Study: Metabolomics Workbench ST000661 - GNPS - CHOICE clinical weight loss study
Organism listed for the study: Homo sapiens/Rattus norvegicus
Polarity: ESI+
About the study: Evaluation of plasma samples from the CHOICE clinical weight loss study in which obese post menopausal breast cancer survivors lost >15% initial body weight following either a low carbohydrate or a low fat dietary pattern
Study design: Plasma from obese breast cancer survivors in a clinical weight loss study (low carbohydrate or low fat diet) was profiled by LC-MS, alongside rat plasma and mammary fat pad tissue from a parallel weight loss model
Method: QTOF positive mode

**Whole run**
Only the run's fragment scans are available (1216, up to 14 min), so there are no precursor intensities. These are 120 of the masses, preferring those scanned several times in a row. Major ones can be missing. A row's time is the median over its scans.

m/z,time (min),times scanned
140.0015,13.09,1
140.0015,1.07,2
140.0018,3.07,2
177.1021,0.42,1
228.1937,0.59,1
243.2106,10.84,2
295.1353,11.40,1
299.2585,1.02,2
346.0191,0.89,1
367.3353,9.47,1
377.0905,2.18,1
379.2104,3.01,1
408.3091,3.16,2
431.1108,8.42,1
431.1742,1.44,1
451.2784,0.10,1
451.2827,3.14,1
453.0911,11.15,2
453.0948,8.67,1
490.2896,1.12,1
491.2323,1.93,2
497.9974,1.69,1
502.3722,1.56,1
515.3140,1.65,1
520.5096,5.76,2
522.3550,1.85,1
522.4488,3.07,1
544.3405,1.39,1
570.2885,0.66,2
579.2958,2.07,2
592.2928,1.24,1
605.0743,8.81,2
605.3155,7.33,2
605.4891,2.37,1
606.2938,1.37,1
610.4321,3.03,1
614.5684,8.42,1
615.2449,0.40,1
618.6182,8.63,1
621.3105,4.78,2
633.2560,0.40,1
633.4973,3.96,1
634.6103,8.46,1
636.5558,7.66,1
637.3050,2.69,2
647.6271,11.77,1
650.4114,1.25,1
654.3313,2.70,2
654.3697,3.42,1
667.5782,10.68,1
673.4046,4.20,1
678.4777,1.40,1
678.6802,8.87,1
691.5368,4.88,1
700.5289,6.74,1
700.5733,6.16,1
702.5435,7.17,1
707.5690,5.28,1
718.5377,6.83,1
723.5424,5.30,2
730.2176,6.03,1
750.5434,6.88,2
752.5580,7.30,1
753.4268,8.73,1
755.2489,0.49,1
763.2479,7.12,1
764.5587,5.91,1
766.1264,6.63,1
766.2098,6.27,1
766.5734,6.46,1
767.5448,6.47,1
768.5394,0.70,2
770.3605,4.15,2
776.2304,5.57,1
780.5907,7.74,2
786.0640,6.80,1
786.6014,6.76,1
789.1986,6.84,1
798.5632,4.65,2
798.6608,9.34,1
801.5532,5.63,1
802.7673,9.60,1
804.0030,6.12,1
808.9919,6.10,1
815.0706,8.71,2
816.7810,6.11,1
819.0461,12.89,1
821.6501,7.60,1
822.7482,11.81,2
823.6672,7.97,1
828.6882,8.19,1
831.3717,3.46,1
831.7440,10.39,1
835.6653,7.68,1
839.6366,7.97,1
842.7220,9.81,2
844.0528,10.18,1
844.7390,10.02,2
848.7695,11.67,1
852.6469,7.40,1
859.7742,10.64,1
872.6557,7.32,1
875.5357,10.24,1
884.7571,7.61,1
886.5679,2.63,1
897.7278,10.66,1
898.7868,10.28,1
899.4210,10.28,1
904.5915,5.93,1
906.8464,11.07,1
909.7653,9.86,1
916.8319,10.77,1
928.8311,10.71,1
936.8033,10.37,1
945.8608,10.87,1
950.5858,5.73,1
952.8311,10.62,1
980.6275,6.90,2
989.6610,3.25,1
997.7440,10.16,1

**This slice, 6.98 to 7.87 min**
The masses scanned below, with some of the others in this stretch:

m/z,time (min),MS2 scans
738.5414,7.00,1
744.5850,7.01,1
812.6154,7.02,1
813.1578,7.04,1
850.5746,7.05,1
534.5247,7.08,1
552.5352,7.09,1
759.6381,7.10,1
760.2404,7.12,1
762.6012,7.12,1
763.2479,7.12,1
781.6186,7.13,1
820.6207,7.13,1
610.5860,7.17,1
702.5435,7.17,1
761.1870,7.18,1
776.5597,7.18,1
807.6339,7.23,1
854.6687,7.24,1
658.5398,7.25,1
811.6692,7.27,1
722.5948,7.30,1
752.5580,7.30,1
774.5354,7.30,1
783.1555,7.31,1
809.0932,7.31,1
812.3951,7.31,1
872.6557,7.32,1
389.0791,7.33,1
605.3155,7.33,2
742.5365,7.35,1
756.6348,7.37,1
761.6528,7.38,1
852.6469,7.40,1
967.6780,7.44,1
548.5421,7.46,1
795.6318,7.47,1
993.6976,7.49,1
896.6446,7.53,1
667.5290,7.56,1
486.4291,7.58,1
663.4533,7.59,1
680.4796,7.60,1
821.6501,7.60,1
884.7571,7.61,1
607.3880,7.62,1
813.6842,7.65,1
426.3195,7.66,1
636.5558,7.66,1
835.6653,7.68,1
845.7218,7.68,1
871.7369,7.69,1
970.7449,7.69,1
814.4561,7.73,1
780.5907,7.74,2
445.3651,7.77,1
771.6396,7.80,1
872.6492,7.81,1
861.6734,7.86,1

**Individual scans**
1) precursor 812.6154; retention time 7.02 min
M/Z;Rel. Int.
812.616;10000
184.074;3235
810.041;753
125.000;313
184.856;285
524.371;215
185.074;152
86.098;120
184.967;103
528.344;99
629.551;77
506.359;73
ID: [M+H]+ of PC 38:3, C46H86NO8P (rule-based lipid annotation).
Assigned peaks:
- 812.616 C46H87NO8P+ (precursor)
- 524.371 C26H55NO7P+
- 184.074 C5H15NO4P+
- 125.000 C2H6O4P+

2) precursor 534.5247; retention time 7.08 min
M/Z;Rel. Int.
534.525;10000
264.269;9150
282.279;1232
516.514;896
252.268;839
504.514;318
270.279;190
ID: Ion formula C35H68NO2+; adduct and structure open. Confidence 1.00. Class: Sphingolipids.
Assigned peaks:
- 534.525 C35H68NO2+ (precursor)
- 516.514 C35H66NO+
- 282.279 C18H36NO+
- 264.269 C18H34N+
- 252.268 C17H34N+

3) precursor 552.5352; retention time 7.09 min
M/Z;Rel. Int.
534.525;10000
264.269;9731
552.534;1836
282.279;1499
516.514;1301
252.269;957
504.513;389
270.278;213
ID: The fragments point to ceramide: Cer 18:1;O2/17:0, C35H69NO3, [M+H]+.
Assigned peaks:
- 552.534 C35H70NO3+ (precursor)
- 534.525 C35H68NO2+
- 516.514 C35H66NO+
- 282.279 C18H36NO+
- 264.269 C18H34N+
- 252.269 C17H34N+

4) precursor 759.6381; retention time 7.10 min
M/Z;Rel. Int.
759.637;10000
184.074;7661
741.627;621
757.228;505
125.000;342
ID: [M+H]+ of SM 38:1;O2, C43H87N2O6P (rule-based lipid annotation).
Assigned peaks:
- 759.637 C43H88N2O6P+ (precursor)
- 741.627 C43H86N2O5P+
- 184.074 C5H15NO4P+
- 125.000 C2H6O4P+

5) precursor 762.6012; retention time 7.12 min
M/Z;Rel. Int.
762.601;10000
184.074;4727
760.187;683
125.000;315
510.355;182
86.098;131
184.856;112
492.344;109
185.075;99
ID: Lipid: PC 34:0 (C42H84NO8P, [M+H]+).
Assigned peaks:
- 762.601 C42H85NO8P+ (precursor)
- 184.074 C5H15NO4P+
- 125.000 C2H6O4P+

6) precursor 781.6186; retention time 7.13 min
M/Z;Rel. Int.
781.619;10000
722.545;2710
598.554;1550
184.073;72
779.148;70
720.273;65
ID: Comes out with scan 4, and the two masses fit one molecule, C43H87N2O6P, as [M+H]+ there and [M+Na]+ here. So this ion is probably C43H87N2NaO6P+.
Assigned peaks:
- 781.619 C43H87N2NaO6P+ (precursor)
- 722.545 C40H78NNaO6P+

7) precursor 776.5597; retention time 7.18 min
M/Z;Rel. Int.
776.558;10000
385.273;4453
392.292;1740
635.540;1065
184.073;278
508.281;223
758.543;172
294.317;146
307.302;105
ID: Ion formula C45H79NO7P+; adduct and structure open. Confidence 1.00. Class: Glycerophospholipids.
Assigned peaks:
- 776.558 C45H79NO7P+ (precursor)
- 508.281 C27H43NO6P+
- 392.292 C20H43NO4P+
- 184.073 C5H15NO4P+

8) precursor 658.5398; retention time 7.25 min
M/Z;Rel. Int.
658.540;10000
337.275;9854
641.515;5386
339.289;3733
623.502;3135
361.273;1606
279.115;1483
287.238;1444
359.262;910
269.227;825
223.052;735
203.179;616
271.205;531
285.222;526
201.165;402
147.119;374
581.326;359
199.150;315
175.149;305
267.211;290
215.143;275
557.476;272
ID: Level 3: DG 38:6 | C41H68O5 | [M+NH4]+.
Assigned peaks:
- 658.540 C41H72NO5+ (precursor)
- 641.515 C41H69O5+
- 623.502 C41H67O4+
- 361.273 C23H37O3+
- 339.289 C21H39O3+
- 337.275 C21H37O3+
- 287.238 C20H31O+
- 285.222 C20H29O+
- 271.205 C19H27O+
- 269.227 C20H29+
- 203.179 C15H23+
- 201.165 C15H21+

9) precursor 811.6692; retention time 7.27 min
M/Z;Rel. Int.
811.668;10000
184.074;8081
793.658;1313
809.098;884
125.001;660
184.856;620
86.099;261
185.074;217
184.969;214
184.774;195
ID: SM 42:3;O2, C47H91N2O6P, [M+H]+; sphingomyelin by its class-specific fragments. Sum composition; the individual chains are not resolved.
Assigned peaks:
- 811.668 C47H92N2O6P+ (precursor)
- 793.658 C47H90N2O5P+
- 184.074 C5H15NO4P+
- 125.001 C2H6O4P+

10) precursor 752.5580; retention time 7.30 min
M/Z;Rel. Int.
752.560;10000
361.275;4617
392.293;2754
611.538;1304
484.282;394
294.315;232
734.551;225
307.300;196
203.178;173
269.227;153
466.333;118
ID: [M+H]+ of PE O-38:5, C43H78NO7P. Confidence 0.99.
Assigned peaks:
- 752.560 C43H79NO7P+ (precursor)
- 734.551 C43H77NO6P+
- 484.282 C25H43NO6P+
- 392.293 C20H43NO4P+
- 361.275 C23H37O3+
- 307.300 C21H39O+
- 294.315 C20H40N+

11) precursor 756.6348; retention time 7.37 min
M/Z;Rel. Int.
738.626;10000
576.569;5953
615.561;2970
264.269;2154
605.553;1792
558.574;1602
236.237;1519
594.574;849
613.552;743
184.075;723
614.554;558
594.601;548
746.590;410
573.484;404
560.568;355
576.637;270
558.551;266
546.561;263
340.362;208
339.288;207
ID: Ion C44H86NO8+, likely [M+H]+ of C44H85NO8; structure open. Confidence 0.96. Class: Sphingolipids.
Assigned peaks:
- 738.626 C44H84NO7+
- 605.553 C39H73O4+
- 594.601 C42H76N+
- 264.269 C18H34N+
- 236.237 C16H30N+
- 184.075 C12H10NO+

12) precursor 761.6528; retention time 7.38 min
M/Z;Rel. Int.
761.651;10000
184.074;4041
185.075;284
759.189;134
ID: SM 38:0;O2, C43H89N2O6P, [M+H]+; sphingomyelin by its class-specific fragments.
Assigned peaks:
- 761.651 C43H90N2O6P+ (precursor)
- 184.074 C5H15NO4P+

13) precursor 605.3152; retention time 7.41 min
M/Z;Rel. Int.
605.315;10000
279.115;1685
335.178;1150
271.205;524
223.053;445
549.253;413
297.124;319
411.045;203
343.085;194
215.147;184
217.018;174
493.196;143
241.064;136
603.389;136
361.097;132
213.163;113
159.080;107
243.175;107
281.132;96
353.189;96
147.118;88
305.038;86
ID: Formula C33H50O6P2, ion [M+H]+. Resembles Bis (2,4-di-tert-butylphenyl) pentaerythritol diphosphite (CC(C)(C)c1ccc(OP2OCC3(CO2)COP(Oc2ccc(C(C)(C)C)cc2C(C)(C)C)OC3)c(C(C)(C)C)c1) but not peak for peak; possibly an isomer.
Assigned peaks:
- 605.315 C33H51O6P2+ (precursor)
- 335.178 C19H28O3P+
- 279.115 C15H20O3P+
- 271.205 C19H27O+
- 243.175 C17H23O+
- 223.053 C11H12O3P+

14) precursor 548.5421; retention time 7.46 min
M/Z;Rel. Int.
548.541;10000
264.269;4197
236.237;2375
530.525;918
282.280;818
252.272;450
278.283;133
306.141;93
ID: Lipid: Cer 36:1;O2 (C36H71NO3, [M+H-H2O]+). Sum composition; the individual chains are not resolved.
Assigned peaks:
- 548.541 C36H70NO2+ (precursor)
- 282.280 C18H36NO+
- 264.269 C18H34N+
- 236.237 C16H30N+

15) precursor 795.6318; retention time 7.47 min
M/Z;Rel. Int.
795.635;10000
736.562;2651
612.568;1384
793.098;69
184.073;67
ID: Ion C44H89N2NaO6P+, likely [M+Na]+ of C44H89N2O6P; structure open. Confidence 0.95. Class: Sphingolipids.
Assigned peaks:
- 795.635 C44H89N2NaO6P+ (precursor)
- 736.562 C41H80NNaO6P+
- 612.568 C39H75NNaO2+

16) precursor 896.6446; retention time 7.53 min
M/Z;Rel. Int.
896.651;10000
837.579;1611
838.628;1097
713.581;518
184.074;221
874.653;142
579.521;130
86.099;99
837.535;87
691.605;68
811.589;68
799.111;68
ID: Ion C52H92NNaO7P+, likely [M+Na]+ of C52H92NO7P; structure open. Confidence 0.90. Class: Glycerophospholipids.
Assigned peaks:
- 896.651 C52H92NNaO7P+ (precursor)
- 838.628 C52H87O6P+•
- 837.579 C49H83NaO7P+
- 691.605 C47H79O3+

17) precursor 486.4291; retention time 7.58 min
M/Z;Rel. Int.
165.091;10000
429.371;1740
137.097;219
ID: Ion formula C32H56NO2+; adduct and structure open. Confidence 1.00.
Assigned peaks:
- 165.091 C10H13O2+

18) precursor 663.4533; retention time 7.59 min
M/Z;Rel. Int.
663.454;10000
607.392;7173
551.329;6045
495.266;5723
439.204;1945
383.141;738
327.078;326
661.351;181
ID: Tris(2,4-di-tert-butylphenyl)phosphate, C42H63O4P, [M+H]+, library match (level 2). SMILES CC(C)(C)c1ccc(OP(=O)(Oc2ccc(C(C)(C)C)cc2C(C)(C)C)Oc2ccc(C(C)(C)C)cc2C(C)(C)C)c(C(C)(C)C)c1. Compound class: Organic acids and derivatives / Organic phosphoric acids and derivatives.
Assigned peaks:
- 663.454 C42H64O4P+ (precursor)
- 607.392 C38H56O4P+
- 551.329 C34H48O4P+
- 495.266 C30H40O4P+
- 439.204 C26H32O4P+
- 383.141 C22H24O4P+

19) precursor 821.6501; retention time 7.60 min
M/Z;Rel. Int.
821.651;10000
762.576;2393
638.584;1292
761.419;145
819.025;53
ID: Ion C46H91N2NaO6P+, likely [M+Na]+ of C46H91N2O6P; structure open. Confidence 0.98. Class: Sphingolipids.
Assigned peaks:
- 821.651 C46H91N2NaO6P+ (precursor)
- 762.576 C43H82NNaO6P+
- 638.584 C41H77NNaO2+

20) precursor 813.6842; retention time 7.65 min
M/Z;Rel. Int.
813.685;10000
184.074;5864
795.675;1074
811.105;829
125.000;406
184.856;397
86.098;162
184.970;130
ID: Level 3: SM 42:2;O2 | C47H93N2O6P | [M+H]+.
Assigned peaks:
- 813.685 C47H94N2O6P+ (precursor)
- 795.675 C47H92N2O5P+
- 184.074 C5H15NO4P+
- 125.000 C2H6O4P+

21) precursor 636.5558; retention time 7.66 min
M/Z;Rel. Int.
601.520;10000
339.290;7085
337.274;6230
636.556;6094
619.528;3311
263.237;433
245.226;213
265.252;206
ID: The fragments point to diacylglycerol: DG 18:1_18:2, C39H70O5, [M+NH4]+.
Assigned peaks:
- 636.556 C39H74NO5+ (precursor)
- 619.528 C39H71O5+
- 601.520 C39H69O4+
- 339.290 C21H39O3+
- 337.274 C21H37O3+
- 263.237 C18H31O+

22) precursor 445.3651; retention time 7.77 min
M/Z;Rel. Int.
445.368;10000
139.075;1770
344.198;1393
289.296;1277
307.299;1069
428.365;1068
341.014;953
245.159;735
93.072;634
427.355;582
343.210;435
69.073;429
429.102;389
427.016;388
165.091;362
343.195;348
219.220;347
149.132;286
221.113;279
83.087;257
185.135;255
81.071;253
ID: Losses from the precursor: H2O to 427.355. Small ions: 149.132 C11H17+.

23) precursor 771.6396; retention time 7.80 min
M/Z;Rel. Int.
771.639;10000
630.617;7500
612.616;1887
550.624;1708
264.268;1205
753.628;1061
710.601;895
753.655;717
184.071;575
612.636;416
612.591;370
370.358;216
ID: Ion formula C44H88N2O6P+; adduct and structure open. Confidence 0.97. Class: Organic phosphoric acids and derivatives.
Assigned peaks:
- 771.639 C44H88N2O6P+ (precursor)
- 753.628 C44H86N2O5P+
- 630.617 C42H80NO2+

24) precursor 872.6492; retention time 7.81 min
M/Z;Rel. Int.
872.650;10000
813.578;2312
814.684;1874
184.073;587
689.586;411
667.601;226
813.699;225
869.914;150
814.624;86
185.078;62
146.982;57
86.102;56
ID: [M+Na]+ of PC O-42:5, C50H92NO7P. Confidence 0.94.
Assigned peaks:
- 872.650 C50H92NNaO7P+ (precursor)
- 813.578 C47H83NaO7P+

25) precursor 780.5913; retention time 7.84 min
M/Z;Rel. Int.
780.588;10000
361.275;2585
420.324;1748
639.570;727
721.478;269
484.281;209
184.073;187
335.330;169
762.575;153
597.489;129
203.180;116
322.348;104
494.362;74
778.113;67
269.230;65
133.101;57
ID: Ion formula C45H83NO7P+; adduct and structure open. Confidence 1.00. Class: Glycerophospholipids.
Assigned peaks:
- 780.588 C45H83NO7P+ (precursor)
- 639.570 C43H75O3+
- 484.281 C25H43NO6P+
- 420.324 C22H47NO4P+
- 361.275 C23H37O3+
- 335.330 C23H43O+
- 322.348 C22H44N+
- 203.180 C15H23+
- 184.073 C5H15NO4P+

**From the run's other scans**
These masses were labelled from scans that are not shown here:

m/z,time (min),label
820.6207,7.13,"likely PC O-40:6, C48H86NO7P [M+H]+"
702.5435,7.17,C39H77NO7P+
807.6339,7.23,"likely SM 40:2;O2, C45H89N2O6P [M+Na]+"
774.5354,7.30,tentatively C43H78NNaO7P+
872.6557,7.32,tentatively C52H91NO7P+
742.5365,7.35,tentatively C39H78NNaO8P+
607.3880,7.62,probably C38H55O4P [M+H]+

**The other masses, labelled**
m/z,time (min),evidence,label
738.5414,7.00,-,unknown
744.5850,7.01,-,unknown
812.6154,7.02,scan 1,"PC 38:3, C46H86NO8P [M+H]+"
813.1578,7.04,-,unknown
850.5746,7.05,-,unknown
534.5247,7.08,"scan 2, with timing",probably [M+H-H2O]+ of the molecule that gives 552.5352 (Cer 18:1;O2/17:0)
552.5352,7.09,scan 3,"Cer 18:1;O2/17:0, C35H69NO3 [M+H]+"
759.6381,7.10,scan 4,"SM 38:1;O2, C43H87N2O6P [M+H]+"
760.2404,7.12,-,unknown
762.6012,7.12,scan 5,"PC 34:0, C42H84NO8P [M+H]+"
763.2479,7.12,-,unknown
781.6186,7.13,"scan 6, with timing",probably [M+Na]+ of the molecule that gives 759.6381 (SM 38:1;O2)
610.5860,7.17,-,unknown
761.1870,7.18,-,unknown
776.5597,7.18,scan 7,C45H79NO7P+
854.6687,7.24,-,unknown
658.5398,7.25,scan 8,"DG 38:6, C41H68O5 [M+NH4]+"
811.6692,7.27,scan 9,"SM 42:3;O2, C47H91N2O6P [M+H]+"
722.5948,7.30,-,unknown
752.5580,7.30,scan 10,"PE O-38:5, C43H78NO7P [M+H]+"
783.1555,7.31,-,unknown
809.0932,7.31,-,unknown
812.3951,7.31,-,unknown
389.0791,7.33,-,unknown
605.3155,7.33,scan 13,"tentatively Bis (2,4-di-tert-butylphenyl) pentaerythritol diphosphite or an isomer, C33H50O6P2 [M+H]+, usually a lab contaminant"
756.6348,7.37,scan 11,probably C44H85NO8 [M+H]+
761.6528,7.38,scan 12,"SM 38:0;O2, C43H89N2O6P [M+H]+"
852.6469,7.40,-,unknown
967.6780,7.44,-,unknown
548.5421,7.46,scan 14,"Cer 36:1;O2, C36H71NO3 [M+H-H2O]+"
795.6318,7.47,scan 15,probably C44H89N2O6P [M+Na]+
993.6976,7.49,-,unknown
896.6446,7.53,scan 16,probably C52H92NO7P [M+Na]+
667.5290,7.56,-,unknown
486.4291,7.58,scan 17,C32H56NO2+
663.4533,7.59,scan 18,"putatively Tris(2,4-di-tert-butylphenyl)phosphate, C42H63O4P [M+H]+, usually a lab contaminant"
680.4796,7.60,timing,"probably [M+NH4]+ of the molecule that gives 663.4533 (putatively Tris(2,4-di-tert-butylphenyl)phosphate), usually a lab contaminant"
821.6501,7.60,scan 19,probably C46H91N2O6P [M+Na]+
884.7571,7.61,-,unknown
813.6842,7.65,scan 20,"SM 42:2;O2, C47H93N2O6P [M+H]+"
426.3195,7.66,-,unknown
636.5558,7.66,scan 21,"DG 18:1_18:2, C39H70O5 [M+NH4]+"
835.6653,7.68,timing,probably [M+Na]+ of the molecule that gives 813.6842 (SM 42:2;O2)
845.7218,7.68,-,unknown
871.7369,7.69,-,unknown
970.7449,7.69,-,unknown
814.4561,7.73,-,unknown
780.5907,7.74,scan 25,C45H83NO7P+
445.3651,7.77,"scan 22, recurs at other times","unknown (perhaps background, or a peak's tail)"
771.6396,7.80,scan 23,C44H88N2O6P+
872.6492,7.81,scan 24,"PC O-42:5, C50H92NO7P [M+Na]+"
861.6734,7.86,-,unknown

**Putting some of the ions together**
- At 7.09 min, 2 masses probably come from one molecule, Cer 18:1;O2/17:0 (C35H69NO3): 552.5352 [M+H]+ and 534.5247 [M+H-H2O]+.
- At 7.10 min, 2 masses probably come from one molecule, SM 38:1;O2 (C43H87N2O6P): 759.6381 [M+H]+ and 781.6186 [M+Na]+.
- At 7.59 min, 2 masses probably come from one molecule, putatively Tris(2,4-di-tert-butylphenyl)phosphate (C42H63O4P), usually a lab contaminant: 663.4533 [M+H]+ and 680.4796 [M+NH4]+.
- At 7.65 min, 2 masses probably come from one molecule, SM 42:2;O2 (C47H93N2O6P): 813.6842 [M+H]+ and 835.6653 [M+Na]+.